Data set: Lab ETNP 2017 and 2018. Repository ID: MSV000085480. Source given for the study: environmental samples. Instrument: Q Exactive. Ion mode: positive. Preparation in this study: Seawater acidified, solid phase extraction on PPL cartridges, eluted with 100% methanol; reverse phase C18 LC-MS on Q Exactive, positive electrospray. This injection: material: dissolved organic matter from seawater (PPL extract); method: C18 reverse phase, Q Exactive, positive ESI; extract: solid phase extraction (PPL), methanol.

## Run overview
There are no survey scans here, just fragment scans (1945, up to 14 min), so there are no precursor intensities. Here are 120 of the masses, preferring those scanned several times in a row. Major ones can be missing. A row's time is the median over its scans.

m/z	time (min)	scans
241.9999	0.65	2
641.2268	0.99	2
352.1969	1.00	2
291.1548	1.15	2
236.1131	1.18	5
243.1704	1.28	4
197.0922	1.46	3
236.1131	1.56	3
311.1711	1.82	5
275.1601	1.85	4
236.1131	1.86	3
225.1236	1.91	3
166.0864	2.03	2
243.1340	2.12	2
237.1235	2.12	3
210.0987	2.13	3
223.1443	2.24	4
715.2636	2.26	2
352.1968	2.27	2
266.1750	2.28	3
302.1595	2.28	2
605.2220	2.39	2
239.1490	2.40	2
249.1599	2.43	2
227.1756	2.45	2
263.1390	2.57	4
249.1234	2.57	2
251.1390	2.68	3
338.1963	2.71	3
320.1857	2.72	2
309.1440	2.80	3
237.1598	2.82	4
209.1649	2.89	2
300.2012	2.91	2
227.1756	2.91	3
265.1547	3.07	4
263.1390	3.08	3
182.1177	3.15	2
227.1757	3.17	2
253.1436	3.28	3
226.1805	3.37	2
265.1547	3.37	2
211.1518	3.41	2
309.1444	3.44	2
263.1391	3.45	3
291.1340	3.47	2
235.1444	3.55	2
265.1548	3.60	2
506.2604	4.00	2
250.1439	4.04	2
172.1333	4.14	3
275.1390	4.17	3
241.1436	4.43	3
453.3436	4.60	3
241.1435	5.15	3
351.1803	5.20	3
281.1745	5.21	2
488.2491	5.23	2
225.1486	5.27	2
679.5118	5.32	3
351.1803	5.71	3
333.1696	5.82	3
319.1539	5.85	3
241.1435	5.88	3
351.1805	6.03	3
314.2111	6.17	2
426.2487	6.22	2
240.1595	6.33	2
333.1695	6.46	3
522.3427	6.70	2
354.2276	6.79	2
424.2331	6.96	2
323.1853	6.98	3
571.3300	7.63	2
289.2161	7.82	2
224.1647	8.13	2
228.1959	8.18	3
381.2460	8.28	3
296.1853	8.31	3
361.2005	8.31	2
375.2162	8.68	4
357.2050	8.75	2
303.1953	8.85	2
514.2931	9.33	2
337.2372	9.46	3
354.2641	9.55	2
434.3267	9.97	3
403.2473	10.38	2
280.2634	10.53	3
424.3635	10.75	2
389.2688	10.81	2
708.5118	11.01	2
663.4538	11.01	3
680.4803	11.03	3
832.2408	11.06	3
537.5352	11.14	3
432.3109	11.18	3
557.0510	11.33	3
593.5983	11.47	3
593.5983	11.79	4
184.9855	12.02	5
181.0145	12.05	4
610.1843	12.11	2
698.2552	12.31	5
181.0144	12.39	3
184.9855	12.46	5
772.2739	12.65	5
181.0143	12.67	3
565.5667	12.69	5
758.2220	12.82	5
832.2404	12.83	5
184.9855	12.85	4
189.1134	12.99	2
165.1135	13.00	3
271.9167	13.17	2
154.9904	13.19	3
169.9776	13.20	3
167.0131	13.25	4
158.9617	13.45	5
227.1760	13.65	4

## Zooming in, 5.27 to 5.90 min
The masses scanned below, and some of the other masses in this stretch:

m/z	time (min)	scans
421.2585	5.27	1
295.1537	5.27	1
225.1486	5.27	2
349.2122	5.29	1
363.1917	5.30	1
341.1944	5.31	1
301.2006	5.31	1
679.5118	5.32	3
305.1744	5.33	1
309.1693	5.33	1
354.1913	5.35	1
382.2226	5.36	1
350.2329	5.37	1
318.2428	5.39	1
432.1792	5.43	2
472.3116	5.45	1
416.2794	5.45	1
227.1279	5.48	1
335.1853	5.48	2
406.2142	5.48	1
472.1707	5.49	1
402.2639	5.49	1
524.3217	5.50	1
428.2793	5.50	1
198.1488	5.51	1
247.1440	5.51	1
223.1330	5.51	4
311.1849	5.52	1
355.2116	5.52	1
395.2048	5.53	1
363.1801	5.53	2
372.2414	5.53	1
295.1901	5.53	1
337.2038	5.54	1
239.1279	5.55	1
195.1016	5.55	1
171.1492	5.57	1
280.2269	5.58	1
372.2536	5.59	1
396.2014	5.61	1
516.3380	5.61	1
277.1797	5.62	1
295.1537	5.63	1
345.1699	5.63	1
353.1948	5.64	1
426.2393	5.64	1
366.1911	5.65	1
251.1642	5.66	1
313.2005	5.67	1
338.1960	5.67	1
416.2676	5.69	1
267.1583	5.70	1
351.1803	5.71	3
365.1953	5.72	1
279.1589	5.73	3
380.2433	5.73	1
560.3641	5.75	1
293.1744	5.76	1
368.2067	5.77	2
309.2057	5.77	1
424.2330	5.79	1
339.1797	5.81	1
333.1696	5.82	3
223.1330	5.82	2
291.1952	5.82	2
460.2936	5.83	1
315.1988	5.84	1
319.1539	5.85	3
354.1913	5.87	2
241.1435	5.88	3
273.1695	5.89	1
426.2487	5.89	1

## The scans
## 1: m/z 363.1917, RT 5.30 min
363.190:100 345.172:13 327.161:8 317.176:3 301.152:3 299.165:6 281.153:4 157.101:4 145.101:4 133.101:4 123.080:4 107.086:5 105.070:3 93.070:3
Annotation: Low-mass fragments fit 157.101 C12H13+, 123.080 C8H11O+, 107.086 C8H11+, 105.070 C8H9+, 93.070 C7H9+.

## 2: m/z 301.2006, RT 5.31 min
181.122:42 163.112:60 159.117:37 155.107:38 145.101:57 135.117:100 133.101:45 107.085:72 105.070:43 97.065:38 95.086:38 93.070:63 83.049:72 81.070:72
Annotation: Best ion formula, uncertain: C16H29O5+.
Peak assignments: 181.122 = C11H17O2+; 163.112 = C11H15O+; 155.107 = C9H15O2+; 135.117 = C10H15+; 107.085 = C8H11+; 105.070 = C8H9+; 97.065 = C6H9O+; 95.086 = C7H11+; 93.070 = C7H9+; 83.049 = C5H7O+; 81.070 = C6H9+

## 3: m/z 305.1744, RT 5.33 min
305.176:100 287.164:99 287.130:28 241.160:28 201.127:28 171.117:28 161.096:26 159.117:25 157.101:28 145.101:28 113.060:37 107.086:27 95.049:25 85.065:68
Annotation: The ion is C18H25O4+.
Peak assignments: 305.176 = C18H25O4+ (precursor); 287.164 = C18H23O3+ (loss of H2O); 241.160 = C17H21O+ (loss of CH2O2 + H2O); 201.127 = C14H17O+; 171.117 = C13H15+; 161.096 = C11H13O+; 157.101 = C12H13+; 113.060 = C6H9O2+; 107.086 = C8H11+; 95.049 = C6H7O+; 85.065 = C5H9O+

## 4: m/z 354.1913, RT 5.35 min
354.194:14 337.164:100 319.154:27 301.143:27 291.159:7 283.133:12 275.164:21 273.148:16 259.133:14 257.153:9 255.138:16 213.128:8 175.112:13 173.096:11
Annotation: C18H28NO6+; most likely C18H24O6 as [M+NH4]+. No structure assigned.
Peak assignments: 354.194 = C18H28NO6+ (precursor); 337.164 = C18H25O6+ (loss of NH3); 319.154 = C18H23O5+ (loss of H2O + NH3); 301.143 = C18H21O4+ (loss of 2 H2O + NH3); 291.159 = C17H23O4+ (loss of CH5NO2); 283.133 = C18H19O3+; 275.164 = C17H23O3+ (loss of CH5NO3); 273.148 = C17H21O3+; 259.133 = C16H19O3+; 257.153 = C17H21O2+; 255.138 = C17H19O2+; 213.128 = C15H17O+; 175.112 = C12H15O+; 173.096 = C12H13O+

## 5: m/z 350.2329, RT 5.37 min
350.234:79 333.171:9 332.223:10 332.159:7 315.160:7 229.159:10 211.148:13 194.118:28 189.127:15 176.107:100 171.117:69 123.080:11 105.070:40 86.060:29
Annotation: The ion is C20H32NO4+.
Peak assignments: 350.234 = C20H32NO4+ (precursor); 332.223 = C20H30NO3+ (loss of H2O); 229.159 = C16H21O+; 194.118 = C11H16NO2+; 189.127 = C13H17O+; 176.107 = C11H14NO+; 171.117 = C13H15+; 123.080 = C8H11O+; 105.070 = C8H9+; 86.060 = C4H8NO+

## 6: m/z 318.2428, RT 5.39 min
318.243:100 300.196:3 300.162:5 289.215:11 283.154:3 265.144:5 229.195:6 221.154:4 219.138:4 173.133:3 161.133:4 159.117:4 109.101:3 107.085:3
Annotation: The ion is C20H32NO2+.
Peak assignments: 318.243 = C20H32NO2+ (precursor); 289.215 = C19H29O2+ (loss of CH3N); 229.195 = C17H25+ (loss of C3H7NO2); 221.154 = C14H21O2+ (loss of C6H11N); 219.138 = C14H19O2+ (loss of C6H13N); 173.133 = C13H17+; 161.133 = C12H17+; 109.101 = C8H13+; 107.085 = C8H11+

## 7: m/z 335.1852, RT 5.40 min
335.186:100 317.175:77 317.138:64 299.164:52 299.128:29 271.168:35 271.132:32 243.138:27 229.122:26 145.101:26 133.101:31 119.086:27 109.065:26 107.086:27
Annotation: The ion is C19H27O5+.
Peak assignments: 335.186 = C19H27O5+ (precursor); 317.175 = C19H25O4+ (loss of H2O); 299.164 = C19H23O3+ (loss of 2 H2O); 271.168 = C18H23O2+ (loss of CH2O2 + H2O); 271.132 = C17H19O3+; 243.138 = C16H19O2+ (loss of C3H8O3); 229.122 = C15H17O2+; 119.086 = C9H11+; 109.065 = C7H9O+; 107.086 = C8H11+

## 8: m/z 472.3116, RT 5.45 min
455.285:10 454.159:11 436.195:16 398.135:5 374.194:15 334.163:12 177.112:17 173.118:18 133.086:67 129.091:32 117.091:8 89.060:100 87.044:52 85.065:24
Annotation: C21H46NO10+; most likely C21H42O10 as [M+NH4]+. No structure assigned. Likely class: Organooxygen compounds.
Structure candidates for C21H42O10 [M+NH4]+, most likely first: C=CCOCCOCCOCCOCCOCCOCCOCCOCCOCCO: 0.46; none of these: 0.54
Peak assignments: 455.285 = C21H43O10+ (loss of NH3); 177.112 = C8H17O4+; 173.118 = C9H17O3+; 129.091 = C7H13O2+; 117.091 = C6H13O2+; 89.060 = C4H9O2+; 87.044 = C4H7O2+; 85.065 = C5H9O+

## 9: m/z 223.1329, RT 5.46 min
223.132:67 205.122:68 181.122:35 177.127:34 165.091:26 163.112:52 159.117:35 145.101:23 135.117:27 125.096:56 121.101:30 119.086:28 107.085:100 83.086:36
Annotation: The ion is C13H19O3+.
Peak assignments: 223.132 = C13H19O3+ (precursor); 205.122 = C13H17O2+ (loss of H2O); 181.122 = C11H17O2+ (loss of C2H2O); 177.127 = C12H17O+ (loss of CH2O2); 165.091 = C10H13O2+ (loss of C3H6O); 163.112 = C11H15O+ (loss of C2H4O2); 135.117 = C10H15+ (loss of C3H4O3); 125.096 = C8H13O+ (loss of C5H6O2); 119.086 = C9H11+; 107.085 = C8H11+; 83.086 = C6H11+

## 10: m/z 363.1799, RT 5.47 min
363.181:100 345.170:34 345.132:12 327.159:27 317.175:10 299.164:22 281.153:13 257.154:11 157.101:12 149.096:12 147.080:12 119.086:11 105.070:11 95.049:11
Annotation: C20H27O6+; most likely C20H26O6 as [M+H]+. No structure assigned.
Peak assignments: 363.181 = C20H27O6+ (precursor); 345.170 = C20H25O5+ (loss of H2O); 327.159 = C20H23O4+ (loss of 2 H2O); 317.175 = C19H25O4+ (loss of CH2O2); 299.164 = C19H23O3+ (loss of CH2O2 + H2O); 281.153 = C19H21O2+; 257.154 = C17H21O2+; 157.101 = C12H13+; 149.096 = C10H13O+; 147.080 = C10H11O+; 119.086 = C9H11+; 105.070 = C8H9+; 95.049 = C6H7O+

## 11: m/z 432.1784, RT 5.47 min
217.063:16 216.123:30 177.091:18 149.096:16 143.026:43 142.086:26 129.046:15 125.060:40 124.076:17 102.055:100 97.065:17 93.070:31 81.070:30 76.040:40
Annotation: Tentative formulas, best first: C19H31NO8P+, score 0.83. If C19H31NO8P+: fragment formulas: 217.063 C9H14O4P+, 216.123 C10H18NO4+, 177.091 C11H13O2+, 149.096 C10H13O+, 142.086 C7H12NO2+, 125.060 C7H9O2+, 124.076 C7H10NO+, 102.055 C4H8NO2+, 97.065 C6H9O+, 93.070 C7H9+, 81.070 C6H9+, 76.040 C2H6NO2+.

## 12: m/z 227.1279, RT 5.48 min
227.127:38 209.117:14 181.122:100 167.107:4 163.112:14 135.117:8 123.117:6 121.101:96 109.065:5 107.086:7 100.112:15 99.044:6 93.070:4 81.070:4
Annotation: The ion is C12H19O4+.
Structure candidates for C12H18O4 [M+H]+, most likely first: 12-hydroxyjasmonic acid, O=C(O)CC1CCC(=O)C1CC=CCCO: 0.14; 5-[4-(5-oxooxolan-2-yl)butyl]oxolan-2-one, O=C1CCC(CCCCC2CCC(=O)O2)O1: 0.14; none of these: 0.72
Peak assignments: 227.127 = C12H19O4+ (precursor); 209.117 = C12H17O3+ (loss of H2O); 181.122 = C11H17O2+ (loss of CH2O2); 163.112 = C11H15O+ (loss of CH2O2 + H2O); 135.117 = C10H15+ (loss of C2H4O4); 123.117 = C9H15+; 109.065 = C7H9O+; 107.086 = C8H11+; 99.044 = C5H7O2+; 93.070 = C7H9+; 81.070 = C6H9+

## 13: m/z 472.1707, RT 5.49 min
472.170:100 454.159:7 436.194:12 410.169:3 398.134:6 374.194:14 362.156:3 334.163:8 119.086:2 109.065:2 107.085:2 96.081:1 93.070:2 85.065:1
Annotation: Best ion formula, uncertain: C26H31ClNO3S+.
Structure candidates for C26H30ClNO3S [M+H]+, most likely first: CC12CCC3C(CC(O)C4(O)c5sc(-c6cccc(Cl)c6)nc5CCC34C)C1CCC2=O: 0.04; CC12CCC3C(CC(O)C4(O)c5sc(-c6ccccc6Cl)nc5CCC34C)C1CCC2=O: 0.04; CC12CCC3C(CC(O)C4(O)c5sc(-c6ccc(Cl)cc6)nc5CCC34C)C1CCC2=O: 0.04; none of these: 0.88
Peak assignments: 472.170 = C26H31ClNO3S+ (precursor); 454.159 = C26H29ClNO2S+ (loss of H2O); 436.194 = C26H30NO3S+ (loss of HCl); 410.169 = C25H29ClNS+ (loss of CH2O3); 398.134 = C23H25ClNOS+ (loss of C3H6O2); 374.194 = C25H28NS+ (loss of CH3ClO3); 334.163 = C22H24NS+; 119.086 = C9H11+; 109.065 = C7H9O+; 107.085 = C8H11+; 96.081 = C6H10N+; 93.070 = C7H9+; 85.065 = C5H9O+

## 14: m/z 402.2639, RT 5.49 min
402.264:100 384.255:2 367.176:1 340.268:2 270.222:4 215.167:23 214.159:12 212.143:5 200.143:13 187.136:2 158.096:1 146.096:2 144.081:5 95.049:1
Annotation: C24H36NO4+; most likely C24H35NO4 as [M+H]+. No structure assigned.
Peak assignments: 402.264 = C24H36NO4+ (precursor); 270.222 = C19H28N+; 215.167 = C15H21N+•; 214.159 = C15H20N+; 212.143 = C15H18N+; 200.143 = C14H18N+; 158.096 = C11H12N+; 146.096 = C10H12N+; 144.081 = C10H10N+; 95.049 = C6H7O+

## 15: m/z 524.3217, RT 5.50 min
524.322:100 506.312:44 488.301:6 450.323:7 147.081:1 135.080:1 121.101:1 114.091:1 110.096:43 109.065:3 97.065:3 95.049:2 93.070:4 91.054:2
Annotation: The ion is C28H46NO8+.
Peak assignments: 524.322 = C28H46NO8+ (precursor); 506.312 = C28H44NO7+ (loss of H2O); 488.301 = C28H42NO6+ (loss of 2 H2O); 450.323 = C26H44NO5+ (loss of C2H2O3); 110.096 = C7H12N+; 109.065 = C7H9O+; 97.065 = C6H9O+; 93.070 = C7H9+

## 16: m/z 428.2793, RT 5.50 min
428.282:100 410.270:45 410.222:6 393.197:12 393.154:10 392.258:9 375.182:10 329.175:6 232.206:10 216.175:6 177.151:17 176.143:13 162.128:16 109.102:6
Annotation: The ion is C26H38NO4+.
Peak assignments: 428.282 = C26H38NO4+ (precursor); 410.270 = C26H36NO3+ (loss of H2O); 392.258 = C26H34NO2+ (loss of 2 H2O); 329.175 = C20H25O4+ (loss of C6H13N); 232.206 = C16H26N+; 216.175 = C15H22N+; 177.151 = C12H19N+•; 176.143 = C12H18N+; 162.128 = C11H16N+; 109.102 = C8H13+

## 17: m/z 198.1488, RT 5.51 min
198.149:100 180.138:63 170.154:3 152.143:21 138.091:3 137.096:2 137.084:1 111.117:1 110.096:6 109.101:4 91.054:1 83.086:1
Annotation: The ion is C11H20NO2+.
Peak assignments: 198.149 = C11H20NO2+ (precursor); 180.138 = C11H18NO+ (loss of H2O); 170.154 = C10H20NO+ (loss of CO); 152.143 = C10H18N+ (loss of CH2O2); 138.091 = C8H12NO+ (loss of C3H8O); 110.096 = C7H12N+ (loss of C4H8O2); 109.101 = C8H13+ (loss of C3H7NO2)

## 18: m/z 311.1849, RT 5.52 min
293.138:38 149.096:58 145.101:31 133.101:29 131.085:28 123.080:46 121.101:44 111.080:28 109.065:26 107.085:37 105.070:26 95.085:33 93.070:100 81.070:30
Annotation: The ion is C17H27O5+.
Peak assignments: 149.096 = C10H13O+; 131.085 = C10H11+; 123.080 = C8H11O+; 111.080 = C7H11O+; 109.065 = C7H9O+; 107.085 = C8H11+; 105.070 = C8H9+; 95.085 = C7H11+; 93.070 = C7H9+; 81.070 = C6H9+

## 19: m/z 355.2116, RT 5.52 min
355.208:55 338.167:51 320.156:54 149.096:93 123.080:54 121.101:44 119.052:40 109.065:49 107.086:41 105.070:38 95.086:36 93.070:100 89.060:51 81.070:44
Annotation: Low-mass fragments fit 149.096 C10H13O+, 123.080 C8H11O+, 109.065 C7H9O+, 107.086 C8H11+, 105.070 C8H9+, 95.086 C7H11+, 93.070 C7H9+, 89.060 C4H9O2+, 81.070 C6H9+.

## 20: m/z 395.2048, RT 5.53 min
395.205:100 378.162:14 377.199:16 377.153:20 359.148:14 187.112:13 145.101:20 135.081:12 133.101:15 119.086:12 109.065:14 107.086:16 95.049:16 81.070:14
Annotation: Low-mass fragments fit 135.081 C9H11O+, 119.086 C9H11+, 109.065 C7H9O+, 107.086 C8H11+, 95.049 C6H7O+, 81.070 C6H9+.

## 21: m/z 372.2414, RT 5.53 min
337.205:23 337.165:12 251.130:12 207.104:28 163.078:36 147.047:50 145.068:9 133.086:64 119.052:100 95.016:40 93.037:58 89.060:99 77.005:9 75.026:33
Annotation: Mass differences fit H2O + NH3 to 337.205. Low-mass fragments fit 89.060 C4H9O2+.

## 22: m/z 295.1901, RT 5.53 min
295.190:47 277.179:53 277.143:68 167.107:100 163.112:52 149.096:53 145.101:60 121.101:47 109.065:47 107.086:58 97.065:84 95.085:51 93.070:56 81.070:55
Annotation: The ion is C17H27O4+.
Peak assignments: 295.190 = C17H27O4+ (precursor); 277.179 = C17H25O3+ (loss of H2O); 167.107 = C10H15O2+; 163.112 = C11H15O+; 149.096 = C10H13O+; 109.065 = C7H9O+; 107.086 = C8H11+; 97.065 = C6H9O+; 95.085 = C7H11+; 93.070 = C7H9+; 81.070 = C6H9+

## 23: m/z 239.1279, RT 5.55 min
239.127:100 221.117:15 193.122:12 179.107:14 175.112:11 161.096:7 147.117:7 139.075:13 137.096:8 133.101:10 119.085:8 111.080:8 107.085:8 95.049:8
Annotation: C13H19O4+; most likely C13H18O4 as [M+H]+. No structure assigned.
Peak assignments: 239.127 = C13H19O4+ (precursor); 221.117 = C13H17O3+ (loss of H2O); 193.122 = C12H17O2+ (loss of CH2O2); 179.107 = C11H15O2+ (loss of C2H4O2); 175.112 = C12H15O+ (loss of CH2O2 + H2O); 161.096 = C11H13O+ (loss of C2H6O3); 147.117 = C11H15+ (loss of C2H4O4); 139.075 = C8H11O2+; 137.096 = C9H13O+; 119.085 = C9H11+; 111.080 = C7H11O+; 107.085 = C8H11+; 95.049 = C6H7O+

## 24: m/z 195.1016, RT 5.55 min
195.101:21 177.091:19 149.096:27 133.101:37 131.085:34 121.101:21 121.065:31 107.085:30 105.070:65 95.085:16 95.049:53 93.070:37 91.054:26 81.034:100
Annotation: The ion is C11H15O3+.
Peak assignments: 195.101 = C11H15O3+ (precursor); 177.091 = C11H13O2+ (loss of H2O); 149.096 = C10H13O+ (loss of CH2O2); 131.085 = C10H11+ (loss of CH2O2 + H2O); 121.065 = C8H9O+ (loss of C3H6O2); 107.085 = C8H11+ (loss of C3H4O3); 105.070 = C8H9+ (loss of C3H6O3); 95.085 = C7H11+; 95.049 = C6H7O+; 93.070 = C7H9+; 91.054 = C7H7+; 81.034 = C5H5O+

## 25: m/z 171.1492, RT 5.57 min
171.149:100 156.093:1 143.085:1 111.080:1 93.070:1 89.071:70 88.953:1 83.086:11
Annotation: C9H19N2O+; most likely C9H18N2O as [M+H]+. No structure assigned.
Structure candidates for C9H18N2O [M+H]+, most likely first: 2-amino-N-cyclohexylpropanamide, CC(N)C(=O)NC1CCCCC1: 0.08; 2-(methylamino)-N-(1-methylcyclopentyl)acetamide, CNCC(=O)NC1(C)CCCC1: 0.04; 1-Cyclohexyl-3-ethylurea, CCNC(=O)NC1CCCCC1: 0.04; none of these: 0.84
Peak assignments: 171.149 = C9H19N2O+ (precursor); 89.071 = C3H9N2O+ (loss of C6H10); 83.086 = C6H11+ (loss of C3H8N2O)

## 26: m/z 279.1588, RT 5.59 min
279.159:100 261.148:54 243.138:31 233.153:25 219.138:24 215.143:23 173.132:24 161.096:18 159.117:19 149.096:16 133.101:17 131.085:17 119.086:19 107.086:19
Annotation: C16H23O4+; most likely C16H22O4 as [M+H]+. No structure assigned.
Peak assignments: 279.159 = C16H23O4+ (precursor); 261.148 = C16H21O3+ (loss of H2O); 243.138 = C16H19O2+ (loss of 2 H2O); 233.153 = C15H21O2+ (loss of CH2O2); 219.138 = C14H19O2+ (loss of C2H4O2); 215.143 = C15H19O+ (loss of CH2O2 + H2O); 173.132 = C13H17+; 161.096 = C11H13O+; 149.096 = C10H13O+; 131.085 = C10H11+; 119.086 = C9H11+; 107.086 = C8H11+

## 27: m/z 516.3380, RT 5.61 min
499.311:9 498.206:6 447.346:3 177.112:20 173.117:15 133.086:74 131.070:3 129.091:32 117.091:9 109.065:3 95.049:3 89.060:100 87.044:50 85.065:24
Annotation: Tentatively C=CCOCCOCCOCCOCCOCCOCCOCCOCCOCCOCCO (C23H46O11, [M+NH4]+). Likely class: Organooxygen compounds.
Structure candidates for C23H46O11 [M+NH4]+, most likely first: C=CCOCCOCCOCCOCCOCCOCCOCCOCCOCCOCCO: 0.61; none of these: 0.39
Peak assignments: 499.311 = C23H47O11+ (loss of NH3); 177.112 = C8H17O4+; 173.117 = C9H17O3+; 129.091 = C7H13O2+; 117.091 = C6H13O2+; 89.060 = C4H9O2+; 87.044 = C4H7O2+; 85.065 = C5H9O+

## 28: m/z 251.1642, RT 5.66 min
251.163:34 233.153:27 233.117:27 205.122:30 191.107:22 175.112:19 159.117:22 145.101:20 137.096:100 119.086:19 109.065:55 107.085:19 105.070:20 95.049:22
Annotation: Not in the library, but it fragments like Rupestonic acid (C=C(C(=O)O)C1CCC(C)C2CC(=O)C(C)=C2C1) offset by +2.0157 = +H2. Formula C15H22O3, [M+H]+. The formula is firmer than the structure.
Peak assignments: 251.163 = C15H23O3+ (precursor); 233.153 = C15H21O2+ (loss of H2O); 191.107 = C12H15O2+ (loss of C3H8O); 175.112 = C12H15O+ (loss of C3H8O2); 137.096 = C9H13O+; 119.086 = C9H11+; 109.065 = C7H9O+; 107.085 = C8H11+; 105.070 = C8H9+; 95.049 = C6H7O+

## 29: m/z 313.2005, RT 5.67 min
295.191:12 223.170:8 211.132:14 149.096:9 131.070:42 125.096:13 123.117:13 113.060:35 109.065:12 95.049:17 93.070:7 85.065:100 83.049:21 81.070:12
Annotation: The ion is C17H29O5+.
Peak assignments: 295.191 = C17H27O4+ (loss of H2O); 223.170 = C14H23O2+ (loss of C3H6O3); 211.132 = C12H19O3+; 149.096 = C10H13O+; 131.070 = C6H11O3+; 125.096 = C8H13O+; 123.117 = C9H15+; 113.060 = C6H9O2+; 109.065 = C7H9O+; 95.049 = C6H7O+; 93.070 = C7H9+; 85.065 = C5H9O+; 83.049 = C5H7O+; 81.070 = C6H9+

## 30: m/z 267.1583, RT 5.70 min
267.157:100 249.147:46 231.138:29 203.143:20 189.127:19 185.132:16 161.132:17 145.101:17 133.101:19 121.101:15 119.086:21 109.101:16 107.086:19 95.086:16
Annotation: Mass differences fit H2O to 249.147, 2 H2O to 231.138, CH2O2 + H2O to 203.143. Low-mass fragments fit 161.132 C12H17+, 119.086 C9H11+, 109.101 C8H13+, 107.086 C8H11+, 95.086 C7H11+.

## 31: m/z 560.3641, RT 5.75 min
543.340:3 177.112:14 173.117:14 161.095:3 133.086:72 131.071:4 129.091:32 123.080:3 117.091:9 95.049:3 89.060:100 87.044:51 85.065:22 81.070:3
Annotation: Tentatively C=CCOCCOCCOCCOCCOCCOCCOCCOCCOCCOCCOCCO (C25H50O12, [M+NH4]+). Likely class: Organooxygen compounds.
Structure candidates for C25H50O12 [M+NH4]+, most likely first: C=CCOCCOCCOCCOCCOCCOCCOCCOCCOCCOCCOCCO: 0.62; none of these: 0.38
Peak assignments: 177.112 = C8H17O4+; 173.117 = C9H17O3+; 131.071 = C6H11O3+; 129.091 = C7H13O2+; 117.091 = C6H13O2+; 89.060 = C4H9O2+; 87.044 = C4H7O2+; 85.065 = C5H9O+

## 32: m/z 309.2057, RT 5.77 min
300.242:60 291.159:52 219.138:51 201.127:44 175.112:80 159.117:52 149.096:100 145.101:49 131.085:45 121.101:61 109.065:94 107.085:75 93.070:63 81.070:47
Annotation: Best ion formula, uncertain: C18H29O4+.
Peak assignments: 219.138 = C14H19O2+ (loss of C4H10O2); 175.112 = C12H15O+; 149.096 = C10H13O+; 131.085 = C10H11+; 109.065 = C7H9O+; 107.085 = C8H11+; 93.070 = C7H9+; 81.070 = C6H9+

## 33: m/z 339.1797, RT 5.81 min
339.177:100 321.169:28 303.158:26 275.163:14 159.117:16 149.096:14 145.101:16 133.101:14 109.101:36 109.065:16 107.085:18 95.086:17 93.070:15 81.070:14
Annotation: Mass differences fit H2O to 321.169, 2 H2O to 303.158, CH2O2 + H2O to 275.163. Low-mass fragments fit 149.096 C10H13O+, 109.101 C8H13+, 109.065 C7H9O+, 107.085 C8H11+, 95.086 C7H11+, 93.070 C7H9+, 81.070 C6H9+.

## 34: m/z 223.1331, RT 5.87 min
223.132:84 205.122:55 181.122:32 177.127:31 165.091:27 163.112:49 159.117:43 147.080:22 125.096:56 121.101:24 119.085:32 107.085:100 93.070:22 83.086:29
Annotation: The ion is C13H19O3+.
Peak assignments: 223.132 = C13H19O3+ (precursor); 205.122 = C13H17O2+ (loss of H2O); 181.122 = C11H17O2+ (loss of C2H2O); 177.127 = C12H17O+ (loss of CH2O2); 165.091 = C10H13O2+ (loss of C3H6O); 163.112 = C11H15O+ (loss of C2H4O2); 147.080 = C10H11O+ (loss of C3H8O2); 125.096 = C8H13O+ (loss of C5H6O2); 119.085 = C9H11+; 107.085 = C8H11+; 93.070 = C7H9+; 83.086 = C6H11+

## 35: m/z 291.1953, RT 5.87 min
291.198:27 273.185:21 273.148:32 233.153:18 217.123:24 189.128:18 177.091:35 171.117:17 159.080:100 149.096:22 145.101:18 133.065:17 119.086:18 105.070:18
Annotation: The ion is C18H27O3+.
Peak assignments: 291.198 = C18H27O3+ (precursor); 273.185 = C18H25O2+ (loss of H2O); 233.153 = C15H21O2+ (loss of C3H6O); 217.123 = C14H17O2+ (loss of C4H10O); 189.128 = C13H17O+; 177.091 = C11H13O2+; 171.117 = C13H15+; 159.080 = C11H11O+; 149.096 = C10H13O+; 133.065 = C9H9O+; 119.086 = C9H11+; 105.070 = C8H9+

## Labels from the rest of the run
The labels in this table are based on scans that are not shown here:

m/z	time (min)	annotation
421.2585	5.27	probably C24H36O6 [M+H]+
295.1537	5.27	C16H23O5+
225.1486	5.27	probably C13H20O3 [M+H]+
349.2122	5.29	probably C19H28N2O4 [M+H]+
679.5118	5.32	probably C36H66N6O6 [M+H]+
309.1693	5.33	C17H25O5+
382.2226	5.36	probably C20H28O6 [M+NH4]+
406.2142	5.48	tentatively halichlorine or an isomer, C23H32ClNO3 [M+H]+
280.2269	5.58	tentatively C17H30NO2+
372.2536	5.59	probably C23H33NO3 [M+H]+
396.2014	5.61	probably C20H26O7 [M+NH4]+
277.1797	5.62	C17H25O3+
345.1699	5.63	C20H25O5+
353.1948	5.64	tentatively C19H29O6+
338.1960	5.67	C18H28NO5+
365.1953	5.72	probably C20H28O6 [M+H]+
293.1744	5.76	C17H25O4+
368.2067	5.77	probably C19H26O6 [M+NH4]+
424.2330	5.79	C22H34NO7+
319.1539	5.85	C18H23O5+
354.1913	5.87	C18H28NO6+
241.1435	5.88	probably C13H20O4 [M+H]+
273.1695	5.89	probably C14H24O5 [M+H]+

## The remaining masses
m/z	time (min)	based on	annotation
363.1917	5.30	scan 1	no label
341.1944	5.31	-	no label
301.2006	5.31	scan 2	tentatively C16H29O5+
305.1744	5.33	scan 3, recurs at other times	C18H25O4+ (perhaps background, or a peak's tail)
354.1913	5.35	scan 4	probably C18H24O6 [M+NH4]+
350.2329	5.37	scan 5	C20H32NO4+
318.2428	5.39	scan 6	C20H32NO2+
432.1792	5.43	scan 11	no label
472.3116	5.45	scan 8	probably C21H42O10 [M+NH4]+
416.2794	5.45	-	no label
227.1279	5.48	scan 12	C12H19O4+
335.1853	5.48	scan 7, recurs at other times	C19H27O5+ (perhaps background, or a peak's tail)
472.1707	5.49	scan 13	tentatively C26H31ClNO3S+
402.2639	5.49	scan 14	probably C24H35NO4 [M+H]+
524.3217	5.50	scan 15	C28H46NO8+
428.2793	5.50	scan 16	C26H38NO4+
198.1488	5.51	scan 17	C11H20NO2+
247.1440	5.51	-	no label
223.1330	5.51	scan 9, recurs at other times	C13H19O3+ (perhaps background, or a peak's tail)
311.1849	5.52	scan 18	C17H27O5+
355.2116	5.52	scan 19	no label
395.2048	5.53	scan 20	no label
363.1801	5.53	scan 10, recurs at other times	probably C20H26O6 [M+H]+ (perhaps background, or a peak's tail)
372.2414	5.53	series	likely a PEG-type polymer or detergent, in a series with steps of C2H4O
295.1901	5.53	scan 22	C17H27O4+
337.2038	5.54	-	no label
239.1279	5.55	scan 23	probably C13H18O4 [M+H]+
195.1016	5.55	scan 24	C11H15O3+
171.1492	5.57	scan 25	probably C9H18N2O [M+H]+
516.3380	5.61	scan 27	tentatively C=CCOCCOCCOCCOCCOCCOCCOCCOCCOCCOCCO, C23H46O11 [M+NH4]+, usually a lab contaminant
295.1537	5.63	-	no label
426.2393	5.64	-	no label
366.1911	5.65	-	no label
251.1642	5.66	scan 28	probably C15H22O3 [M+H]+
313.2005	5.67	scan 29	C17H29O5+
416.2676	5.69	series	likely a PEG-type polymer or detergent, in a series with steps of C2H4O
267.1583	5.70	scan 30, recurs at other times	no label (perhaps background, or a peak's tail)
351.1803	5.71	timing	probably [M+H]+ of the molecule that gives 368.2067 (C19H26O6)
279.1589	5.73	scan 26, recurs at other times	probably C16H22O4 [M+H]+ (perhaps background, or a peak's tail)
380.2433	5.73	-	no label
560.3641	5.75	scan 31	tentatively C=CCOCCOCCOCCOCCOCCOCCOCCOCCOCCOCCOCCO, C25H50O12 [M+NH4]+, usually a lab contaminant
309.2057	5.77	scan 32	tentatively C18H29O4+
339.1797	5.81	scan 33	no label
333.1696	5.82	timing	probably [M+H-H2O]+ of the molecule that gives 368.2067 (C19H26O6)
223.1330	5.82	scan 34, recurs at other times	C13H19O3+ (perhaps background, or a peak's tail)
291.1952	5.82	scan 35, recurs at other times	C18H27O3+ (perhaps background, or a peak's tail)
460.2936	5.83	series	likely a PEG-type polymer or detergent, in a series with steps of C2H4O
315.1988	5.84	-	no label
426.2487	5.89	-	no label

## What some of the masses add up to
- At 5.77 min, 3 masses probably come from one molecule, C19H26O6: 368.2067 [M+NH4]+, 351.1803 [M+H]+ and 333.1696 [M+H-H2O]+.